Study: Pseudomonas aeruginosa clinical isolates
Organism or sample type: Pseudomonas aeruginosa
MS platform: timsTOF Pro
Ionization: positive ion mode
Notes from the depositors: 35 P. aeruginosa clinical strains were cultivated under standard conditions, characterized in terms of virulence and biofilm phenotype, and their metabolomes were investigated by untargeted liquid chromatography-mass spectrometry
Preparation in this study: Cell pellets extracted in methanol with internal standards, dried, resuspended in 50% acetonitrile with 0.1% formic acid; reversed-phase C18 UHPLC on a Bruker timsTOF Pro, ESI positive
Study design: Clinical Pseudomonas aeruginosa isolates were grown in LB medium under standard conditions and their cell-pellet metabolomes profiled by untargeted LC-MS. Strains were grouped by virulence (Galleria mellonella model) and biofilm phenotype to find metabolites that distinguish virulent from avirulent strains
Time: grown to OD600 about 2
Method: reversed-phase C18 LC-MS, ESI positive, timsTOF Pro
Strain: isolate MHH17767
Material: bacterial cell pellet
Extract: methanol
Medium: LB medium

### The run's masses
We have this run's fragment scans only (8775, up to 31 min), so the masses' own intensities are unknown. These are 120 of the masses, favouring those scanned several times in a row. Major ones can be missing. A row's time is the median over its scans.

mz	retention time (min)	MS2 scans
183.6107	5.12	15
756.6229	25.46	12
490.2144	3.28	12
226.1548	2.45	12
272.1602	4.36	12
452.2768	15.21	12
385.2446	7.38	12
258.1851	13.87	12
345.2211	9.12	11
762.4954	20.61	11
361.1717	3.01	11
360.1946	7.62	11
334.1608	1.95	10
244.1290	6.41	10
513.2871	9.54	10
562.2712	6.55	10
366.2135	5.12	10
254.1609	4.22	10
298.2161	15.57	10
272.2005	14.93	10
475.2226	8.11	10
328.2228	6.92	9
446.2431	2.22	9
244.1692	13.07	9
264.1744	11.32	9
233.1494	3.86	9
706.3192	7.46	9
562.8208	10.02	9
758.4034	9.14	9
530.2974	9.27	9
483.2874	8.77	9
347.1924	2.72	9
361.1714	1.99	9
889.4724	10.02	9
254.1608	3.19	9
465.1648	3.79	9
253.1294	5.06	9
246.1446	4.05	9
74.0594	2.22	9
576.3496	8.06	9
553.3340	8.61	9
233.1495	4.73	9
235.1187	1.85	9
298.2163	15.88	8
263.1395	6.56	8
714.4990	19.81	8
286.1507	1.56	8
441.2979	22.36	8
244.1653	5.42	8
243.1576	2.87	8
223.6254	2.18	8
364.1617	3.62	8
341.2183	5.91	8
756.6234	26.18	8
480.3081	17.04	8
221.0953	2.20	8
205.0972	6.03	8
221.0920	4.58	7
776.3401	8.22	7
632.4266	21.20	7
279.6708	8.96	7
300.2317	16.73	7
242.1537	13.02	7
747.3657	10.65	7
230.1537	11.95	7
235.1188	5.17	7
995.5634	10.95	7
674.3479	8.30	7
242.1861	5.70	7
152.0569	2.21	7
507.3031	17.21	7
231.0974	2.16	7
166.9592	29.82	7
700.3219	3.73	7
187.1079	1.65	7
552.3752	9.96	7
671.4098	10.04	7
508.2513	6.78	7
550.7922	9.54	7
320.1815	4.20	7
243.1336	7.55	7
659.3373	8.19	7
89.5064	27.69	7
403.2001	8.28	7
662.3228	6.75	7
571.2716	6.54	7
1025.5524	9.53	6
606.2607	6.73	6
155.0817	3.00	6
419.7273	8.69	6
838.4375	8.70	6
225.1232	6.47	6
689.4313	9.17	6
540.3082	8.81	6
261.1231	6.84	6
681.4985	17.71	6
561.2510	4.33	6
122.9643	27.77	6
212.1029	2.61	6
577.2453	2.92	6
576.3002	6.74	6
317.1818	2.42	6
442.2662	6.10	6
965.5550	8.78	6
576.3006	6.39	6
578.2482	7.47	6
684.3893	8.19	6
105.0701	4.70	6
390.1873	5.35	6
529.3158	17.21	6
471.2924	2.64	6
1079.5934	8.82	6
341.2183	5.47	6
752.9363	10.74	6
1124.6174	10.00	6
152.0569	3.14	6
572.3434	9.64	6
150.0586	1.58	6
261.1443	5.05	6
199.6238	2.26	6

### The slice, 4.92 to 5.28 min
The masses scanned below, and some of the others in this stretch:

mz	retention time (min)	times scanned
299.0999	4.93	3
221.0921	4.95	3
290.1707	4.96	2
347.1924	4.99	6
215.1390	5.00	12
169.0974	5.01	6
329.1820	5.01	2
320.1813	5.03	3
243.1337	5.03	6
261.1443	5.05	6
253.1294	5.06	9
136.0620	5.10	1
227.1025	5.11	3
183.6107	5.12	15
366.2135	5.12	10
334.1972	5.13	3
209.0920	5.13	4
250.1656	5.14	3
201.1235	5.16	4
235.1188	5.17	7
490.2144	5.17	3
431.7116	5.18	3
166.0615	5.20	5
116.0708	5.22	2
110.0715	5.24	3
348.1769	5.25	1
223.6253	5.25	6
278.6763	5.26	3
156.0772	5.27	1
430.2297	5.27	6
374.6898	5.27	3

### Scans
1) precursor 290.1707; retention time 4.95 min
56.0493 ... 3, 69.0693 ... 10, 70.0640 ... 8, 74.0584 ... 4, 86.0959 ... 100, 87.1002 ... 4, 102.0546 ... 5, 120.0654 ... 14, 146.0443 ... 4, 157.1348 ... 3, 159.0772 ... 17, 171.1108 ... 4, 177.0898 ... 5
Ion C12H24N3O5+, likely [M+H]+ of C12H23N3O5; structure open. (p = 0.82).
Annotated peaks:
  69.0693: C5H9+
  86.0959: C5H12N+
  102.0546: C4H8NO2+
  120.0654: C4H10NO3+
  159.0772: C6H11N2O3+
Structure candidates for C12H23N3O5 [M+H]+, most likely first:
  Gly-Ile-Thr, CCC(C)C(NC(=O)CN)C(=O)NC(C(=O)O)C(C)O (7%)
  Ile-Ala-Ser, CCC(C)C(N)C(=O)NC(C)C(=O)NC(CO)C(=O)O (6%)
  Leu-Gly-Thr, CC(C)CC(N)C(=O)NCC(=O)NC(C(=O)O)C(C)O (5%)
  Ile-Gly-Thr, CCC(C)C(N)C(=O)NCC(=O)NC(C(=O)O)C(C)O (5%)
  CCC(C)C(N)C(=O)NCC(=O)NC(CCO)C(=O)O (in silico) (4%)
  none of these (73%)

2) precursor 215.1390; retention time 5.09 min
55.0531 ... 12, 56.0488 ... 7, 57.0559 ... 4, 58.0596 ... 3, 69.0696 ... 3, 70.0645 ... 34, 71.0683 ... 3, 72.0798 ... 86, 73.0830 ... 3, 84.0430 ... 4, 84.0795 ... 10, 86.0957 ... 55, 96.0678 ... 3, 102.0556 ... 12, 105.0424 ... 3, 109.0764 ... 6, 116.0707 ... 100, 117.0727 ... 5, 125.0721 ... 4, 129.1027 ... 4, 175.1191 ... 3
[M+H]+ of C10H18N2O3; probably Valylproline, CC(C)C(N)C(=O)N1CCCC1C(=O)O or a near isomer. (p = 0.73). Likely class: Carboxylic acids and derivatives.
Annotated peaks:
  56.0488: C3H6N+
  70.0645: C4H8N+
  86.0957: C5H12N+
  102.0556: C4H8NO2+
  109.0764: C6H9N2+
  116.0707: C5H10NO2+ loss of C5H9NO
  129.1027: C6H13N2O+ loss of C4H6O2

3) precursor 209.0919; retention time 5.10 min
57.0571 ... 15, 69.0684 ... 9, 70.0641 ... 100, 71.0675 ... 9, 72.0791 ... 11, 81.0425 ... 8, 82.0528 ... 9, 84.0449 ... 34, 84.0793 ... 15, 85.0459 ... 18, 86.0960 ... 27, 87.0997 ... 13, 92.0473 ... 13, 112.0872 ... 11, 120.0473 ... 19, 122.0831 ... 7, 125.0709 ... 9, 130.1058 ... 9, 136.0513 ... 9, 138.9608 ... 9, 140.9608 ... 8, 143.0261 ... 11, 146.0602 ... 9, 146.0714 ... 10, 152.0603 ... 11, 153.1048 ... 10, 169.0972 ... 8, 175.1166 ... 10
Tentative composition C10H13N2O3+.

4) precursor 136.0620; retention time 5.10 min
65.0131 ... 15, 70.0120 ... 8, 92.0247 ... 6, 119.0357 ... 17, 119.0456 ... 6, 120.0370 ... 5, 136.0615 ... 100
The ion is C5H6N5+. (p = 1.00). Likely class: Imidazopyrimidines.
Annotated peaks:
  65.0131: C3HN2+ loss of C2H5N3
  92.0247: C4H2N3+ loss of CH4N2
  119.0357: C5H3N4+ loss of NH3
  136.0615: C5H6N5+ (precursor)

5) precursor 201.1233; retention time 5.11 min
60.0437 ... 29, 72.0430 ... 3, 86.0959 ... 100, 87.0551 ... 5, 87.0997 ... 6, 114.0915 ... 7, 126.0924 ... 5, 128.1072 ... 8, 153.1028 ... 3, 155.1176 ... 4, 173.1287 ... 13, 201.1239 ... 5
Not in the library, but it fragments like Ser-Ile (CCC(C)C(NC(=O)C(N)CO)C(=O)O) offset by -18.0106 = -H2O. Ion formula C9H17N2O3+. The scaffold is a hypothesis.
Annotated peaks:
  60.0437: C2H6NO+
  86.0959: C5H12N+
  87.0551: C3H7N2O+
  114.0915: C6H12NO+ loss of C3H5NO2
  126.0924: C7H12NO+ loss of C2H5NO2
  128.1072: C7H14NO+ loss of C2H3NO2
  155.1176: C8H15N2O+ loss of CH2O2
  173.1287: C8H17N2O2+ loss of CO
  201.1239: C9H17N2O3+ (precursor)

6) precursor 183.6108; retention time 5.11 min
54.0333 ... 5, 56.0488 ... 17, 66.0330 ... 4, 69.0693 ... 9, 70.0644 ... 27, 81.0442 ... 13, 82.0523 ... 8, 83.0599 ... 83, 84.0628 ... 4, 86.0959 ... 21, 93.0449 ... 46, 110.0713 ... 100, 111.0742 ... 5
Formula: undetermined. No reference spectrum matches.

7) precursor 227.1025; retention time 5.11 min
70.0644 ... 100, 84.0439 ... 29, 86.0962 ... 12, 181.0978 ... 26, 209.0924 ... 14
Tentatively Cyclo(Pro-Glu), O=C(O)CCC1NC(=O)C2CCCN2C1=O or a related isomer (C10H14N2O4, [M+H]+). (p = 0.64). Likely class: Carboxylic acids and derivatives.
Annotated peaks:
  70.0644: C4H8N+
  84.0439: C4H6NO+
  86.0962: C5H12N+
  181.0978: C9H13N2O2+ loss of CH2O2
  209.0924: C10H13N2O3+ loss of H2O

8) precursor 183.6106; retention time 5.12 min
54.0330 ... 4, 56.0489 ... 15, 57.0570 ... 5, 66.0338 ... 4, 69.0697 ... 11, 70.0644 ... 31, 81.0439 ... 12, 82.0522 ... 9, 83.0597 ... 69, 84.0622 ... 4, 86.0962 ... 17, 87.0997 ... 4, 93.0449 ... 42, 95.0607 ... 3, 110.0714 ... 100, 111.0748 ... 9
Formula: undetermined. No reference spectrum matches.

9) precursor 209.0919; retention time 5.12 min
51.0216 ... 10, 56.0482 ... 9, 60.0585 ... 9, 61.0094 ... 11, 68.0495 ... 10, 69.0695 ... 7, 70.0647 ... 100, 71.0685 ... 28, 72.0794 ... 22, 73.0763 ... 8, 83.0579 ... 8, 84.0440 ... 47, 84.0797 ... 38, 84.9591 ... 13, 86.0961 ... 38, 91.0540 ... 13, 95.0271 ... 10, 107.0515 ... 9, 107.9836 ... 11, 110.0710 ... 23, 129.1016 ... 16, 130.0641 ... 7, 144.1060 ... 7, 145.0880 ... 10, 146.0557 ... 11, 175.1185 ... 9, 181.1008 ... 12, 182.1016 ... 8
Elutes with scan 7, and the two masses fit one molecule, C10H14N2O4, as [M+H]+ there and [M+H-H2O]+ here. That would make the ion C10H13N2O3+.

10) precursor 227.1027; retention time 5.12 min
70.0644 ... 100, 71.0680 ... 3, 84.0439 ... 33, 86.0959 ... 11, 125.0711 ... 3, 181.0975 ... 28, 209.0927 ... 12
Tentatively Cyclo(Pro-Glu), O=C(O)CCC1NC(=O)C2CCCN2C1=O or a related isomer (C10H14N2O4, [M+H]+). (p = 0.64). Likely class: Carboxylic acids and derivatives.
Annotated peaks:
  70.0644: C4H8N+
  84.0439: C4H6NO+
  86.0959: C5H12N+
  181.0975: C9H13N2O2+ loss of CH2O2
  209.0927: C10H13N2O3+ loss of H2O

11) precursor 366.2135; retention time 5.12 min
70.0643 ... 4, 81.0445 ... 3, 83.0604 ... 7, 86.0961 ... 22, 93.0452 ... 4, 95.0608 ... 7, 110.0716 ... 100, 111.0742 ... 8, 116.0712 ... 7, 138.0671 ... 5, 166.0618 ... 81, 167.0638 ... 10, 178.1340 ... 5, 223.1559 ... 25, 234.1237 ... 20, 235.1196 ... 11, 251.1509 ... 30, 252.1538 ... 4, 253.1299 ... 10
Tentatively CC(C)CC(N)C(=O)NC(Cc1cnc[nH]1)C(=O)N1CCCC1C(=O)O or a related isomer (C17H27N5O4, [M+H]+). (p = 0.52).
Annotated peaks:
  70.0643: C4H8N+
  83.0604: C4H7N2+
  86.0961: C5H12N+
  95.0608: C5H7N2+
  110.0716: C5H8N3+
  116.0712: C5H10NO2+
  138.0671: C6H8N3O+
  166.0618: C7H8N3O2+
  178.1340: C10H16N3+
  223.1559: C11H19N4O+
  234.1237: C12H16N3O2+
  235.1196: C11H15N4O2+
  251.1509: C12H19N4O2+
  253.1299: C11H17N4O3+
Structure candidates for C17H27N5O4 [M+H]+, most likely first:
  CC(C)CC(N)C(=O)NC(Cc1cnc[nH]1)C(=O)N1CCCC1C(=O)O (39%)
  CCC(C)C(N)C(=O)NC(Cc1cnc[nH]1)C(=O)N1CCCC1C(=O)O (17%)
  none of these (44%)

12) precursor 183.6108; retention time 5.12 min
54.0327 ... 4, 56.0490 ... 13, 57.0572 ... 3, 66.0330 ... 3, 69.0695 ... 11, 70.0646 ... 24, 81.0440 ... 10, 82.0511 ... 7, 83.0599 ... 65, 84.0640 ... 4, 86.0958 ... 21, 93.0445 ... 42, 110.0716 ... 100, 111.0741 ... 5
Formula: undetermined. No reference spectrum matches.

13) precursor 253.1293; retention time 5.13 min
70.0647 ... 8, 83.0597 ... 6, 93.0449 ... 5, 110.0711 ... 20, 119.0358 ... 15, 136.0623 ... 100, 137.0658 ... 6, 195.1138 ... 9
Ion C11H17N4O3+, likely [M+H]+ of C11H16N4O3; structure open. This scan alone may not settle the call. (p = 0.93).
Annotated peaks:
  70.0647: C4H8N+
  83.0597: C4H7N2+
  93.0449: C5H5N2+
  110.0711: C5H8N3+
  119.0358: C5H3N4+
  136.0623: C7H8N2O+•
  195.1138: C10H15N2O2+ loss of CH2N2O
Structure candidates for C11H16N4O3 [M+H]+, most likely first:
  Histidylproline, NC(Cc1c[nH]cn1)C(=O)N1CCCC1C(=O)O (15%)
  Pro-His, O=C(O)C(Cc1cnc[nH]1)NC(=O)C1CCCN1 (5%)
  none of these (80%)

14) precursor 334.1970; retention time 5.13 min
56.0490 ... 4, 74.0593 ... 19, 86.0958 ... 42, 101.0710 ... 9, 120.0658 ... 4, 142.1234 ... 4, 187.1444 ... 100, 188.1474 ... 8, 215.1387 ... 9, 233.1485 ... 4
Ion C14H28N3O6+, likely [M+H]+ of C14H27N3O6; structure open. (p = 1.00). Likely class: Polypeptides.
Annotated peaks:
  74.0593: C3H8NO+
  86.0958: C5H12N+
  101.0710: C4H9N2O+
  120.0658: C4H10NO3+
  142.1234: C8H16NO+
  187.1444: C9H19N2O2+
  215.1387: C10H19N2O3+
Structure candidates for C14H27N3O6 [M+H]+, most likely first:
  Thr-Leu-Thr, CC(C)CC(NC(=O)C(N)C(C)O)C(=O)NC(C(=O)O)C(C)O (19%)
  Thr-Ile-Thr, CCC(C)C(NC(=O)C(N)C(C)O)C(=O)NC(C(=O)O)C(C)O (11%)
  none of these (70%)

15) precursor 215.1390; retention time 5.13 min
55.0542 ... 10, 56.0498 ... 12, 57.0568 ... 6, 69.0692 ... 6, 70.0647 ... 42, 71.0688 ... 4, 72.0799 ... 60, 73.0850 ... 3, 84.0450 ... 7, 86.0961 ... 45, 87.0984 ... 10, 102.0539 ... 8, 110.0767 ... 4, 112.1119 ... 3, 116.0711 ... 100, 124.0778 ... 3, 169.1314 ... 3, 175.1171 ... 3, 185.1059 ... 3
[M+H]+ of C10H18N2O3; probably Valylproline, CC(C)C(N)C(=O)N1CCCC1C(=O)O or a near isomer. (p = 0.73). Likely class: Carboxylic acids and derivatives.
Annotated peaks:
  55.0542: C4H7+
  56.0498: C3H6N+
  69.0692: C5H9+
  70.0647: C4H8N+
  72.0799: C4H10N+
  84.0450: C4H6NO+
  86.0961: C5H12N+
  116.0711: C5H10NO2+ loss of C5H9NO

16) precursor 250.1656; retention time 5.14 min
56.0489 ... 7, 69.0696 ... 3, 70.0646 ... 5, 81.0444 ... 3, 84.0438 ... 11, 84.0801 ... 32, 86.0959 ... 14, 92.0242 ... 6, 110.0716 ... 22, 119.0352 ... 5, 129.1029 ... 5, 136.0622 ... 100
Low-mass fragments fit 92.0242 C4H2N3+, 86.0959 C5H12N+, 84.0801 C5H10N+, 70.0646 C4H8N+, 56.0489 C3H6N+. Ranked ion formulas (unconfirmed): C12H20N5O+, score 0.38. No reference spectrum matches.

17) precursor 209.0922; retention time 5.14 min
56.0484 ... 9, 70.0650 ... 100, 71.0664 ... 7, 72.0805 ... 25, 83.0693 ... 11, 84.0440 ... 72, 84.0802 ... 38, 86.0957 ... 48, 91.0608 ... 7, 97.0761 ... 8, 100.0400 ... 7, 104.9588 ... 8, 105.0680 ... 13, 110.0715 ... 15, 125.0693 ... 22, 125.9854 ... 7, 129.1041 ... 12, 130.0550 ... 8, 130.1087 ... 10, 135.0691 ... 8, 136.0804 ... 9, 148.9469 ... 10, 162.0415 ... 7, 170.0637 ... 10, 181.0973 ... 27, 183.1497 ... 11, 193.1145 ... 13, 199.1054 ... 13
Elutes with scan 7, and together they fit one molecule, C10H14N2O4, as [M+H]+ there and [M+H-H2O]+ here. That would make the ion C10H13N2O3+.
Annotated peaks:
  70.0650: C4H8N+
  72.0805: C4H10N+
  84.0440: C4H6NO+
  84.0802: C5H10N+
  97.0761: C5H9N2+
  100.0400: C4H6NO2+
  181.0973: C9H13N2O2+ loss of CO

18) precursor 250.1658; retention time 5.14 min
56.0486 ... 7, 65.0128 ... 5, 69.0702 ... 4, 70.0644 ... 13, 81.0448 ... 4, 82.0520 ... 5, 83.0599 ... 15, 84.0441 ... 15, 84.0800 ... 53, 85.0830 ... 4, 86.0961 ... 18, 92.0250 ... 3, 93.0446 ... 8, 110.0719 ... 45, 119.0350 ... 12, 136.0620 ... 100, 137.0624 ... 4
Low-mass fragments fit 93.0446 C5H5N2+, 86.0961 C5H12N+, 84.0800 C5H10N+, 83.0599 C4H7N2+, 70.0644 C4H8N+, 56.0486 C3H6N+. Ranked ion formulas (unconfirmed): C12H20N5O+, score 0.24. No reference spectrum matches.

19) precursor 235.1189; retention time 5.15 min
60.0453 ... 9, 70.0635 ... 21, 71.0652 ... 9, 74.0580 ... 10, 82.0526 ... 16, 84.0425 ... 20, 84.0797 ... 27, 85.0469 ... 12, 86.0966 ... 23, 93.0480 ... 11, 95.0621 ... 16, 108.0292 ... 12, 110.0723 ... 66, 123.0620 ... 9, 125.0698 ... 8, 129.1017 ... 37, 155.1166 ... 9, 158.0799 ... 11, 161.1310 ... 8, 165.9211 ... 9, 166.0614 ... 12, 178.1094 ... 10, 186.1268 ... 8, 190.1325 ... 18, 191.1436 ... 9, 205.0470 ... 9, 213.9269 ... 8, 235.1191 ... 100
C11H14N4O2, seen as [M+H]+; assigned to Cyclo(his-pro), O=C1C(Cc2cnc[nH]2)N=C(O)C2CCCN12.

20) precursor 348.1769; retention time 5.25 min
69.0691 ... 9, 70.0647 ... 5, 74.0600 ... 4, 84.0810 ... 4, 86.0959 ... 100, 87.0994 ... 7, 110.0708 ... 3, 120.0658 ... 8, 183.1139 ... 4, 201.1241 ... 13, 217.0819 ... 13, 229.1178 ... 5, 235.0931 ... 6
Tentatively Ile-Asp-Thr, CCC(C)C(N)C(=O)NC(CC(=O)O)C(=O)NC(C(=O)O)C(C)O or a related isomer (C14H25N3O7, [M+H]+). (p = 0.52). Likely class: Polypeptides.
Annotated peaks:
  69.0691: C5H9+
  70.0647: C4H8N+
  74.0600: C3H8NO+
  86.0959: C5H12N+
  120.0658: C4H10NO3+
  201.1241: C9H17N2O3+
  217.0819: C8H13N2O5+
  229.1178: C10H17N2O4+
  235.0931: C8H15N2O6+
Structure candidates for C14H25N3O7 [M+H]+, most likely first:
  Ile-Asp-Thr, CCC(C)C(N)C(=O)NC(CC(=O)O)C(=O)NC(C(=O)O)C(C)O (35%)
  Leu-Asp-Thr, CC(C)CC(N)C(=O)NC(CC(=O)O)C(=O)NC(C(=O)O)C(C)O (5%)
  none of these (60%)

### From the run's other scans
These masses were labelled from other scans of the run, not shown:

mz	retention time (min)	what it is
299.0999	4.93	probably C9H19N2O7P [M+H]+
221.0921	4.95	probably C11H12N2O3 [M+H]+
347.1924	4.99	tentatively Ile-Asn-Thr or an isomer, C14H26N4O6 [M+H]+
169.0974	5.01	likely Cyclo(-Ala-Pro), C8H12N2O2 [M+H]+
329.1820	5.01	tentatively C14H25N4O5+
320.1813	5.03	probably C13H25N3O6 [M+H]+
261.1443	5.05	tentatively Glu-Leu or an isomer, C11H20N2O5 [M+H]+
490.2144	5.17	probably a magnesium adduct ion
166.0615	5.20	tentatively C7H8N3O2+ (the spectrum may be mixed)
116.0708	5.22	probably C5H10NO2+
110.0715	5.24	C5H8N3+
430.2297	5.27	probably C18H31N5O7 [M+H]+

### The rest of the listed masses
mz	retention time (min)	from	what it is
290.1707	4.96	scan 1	probably C12H23N3O5 [M+H]+
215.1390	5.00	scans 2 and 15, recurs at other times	likely Valylproline or an isomer, C10H18N2O3 [M+H]+ (perhaps background, or a peak's tail)
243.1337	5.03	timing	probably [M+H-H2O]+ of the molecule that gives 261.1443 (tentatively Glu-Leu or an isomer)
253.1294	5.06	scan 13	probably C11H16N4O3 [M+H]+
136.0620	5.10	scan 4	C5H6N5+
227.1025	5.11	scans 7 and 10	tentatively Cyclo(Pro-Glu) or an isomer, C10H14N2O4 [M+H]+
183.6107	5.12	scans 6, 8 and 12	no label
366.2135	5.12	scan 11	tentatively CC(C)CC(N)C(=O)NC(Cc1cnc[nH]1)C(=O)N1CCCC1C(=O)O or an isomer, C17H27N5O4 [M+H]+
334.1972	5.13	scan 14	probably C14H27N3O6 [M+H]+
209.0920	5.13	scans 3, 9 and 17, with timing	probably [M+H-H2O]+ of the molecule that gives 227.1025 (tentatively Cyclo(Pro-Glu) or an isomer)
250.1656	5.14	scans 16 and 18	no label
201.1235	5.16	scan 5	C9H17N2O3+
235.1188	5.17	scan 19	likely Cyclo(his-pro), C11H14N4O2 [M+H]+
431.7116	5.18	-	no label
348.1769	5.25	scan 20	tentatively Ile-Asp-Thr or an isomer, C14H25N3O7 [M+H]+
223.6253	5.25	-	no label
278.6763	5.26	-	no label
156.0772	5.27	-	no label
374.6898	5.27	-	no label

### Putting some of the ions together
- At 5.05 min, 2 masses probably come from one molecule, tentatively Glu-Leu or an isomer (C11H20N2O5): 261.1443 [M+H]+ and 243.1337 [M+H-H2O]+.
- At 5.11 min, 2 masses probably come from one molecule, tentatively Cyclo(Pro-Glu) or an isomer (C10H14N2O4): 227.1025 [M+H]+ and 209.0920 [M+H-H2O]+.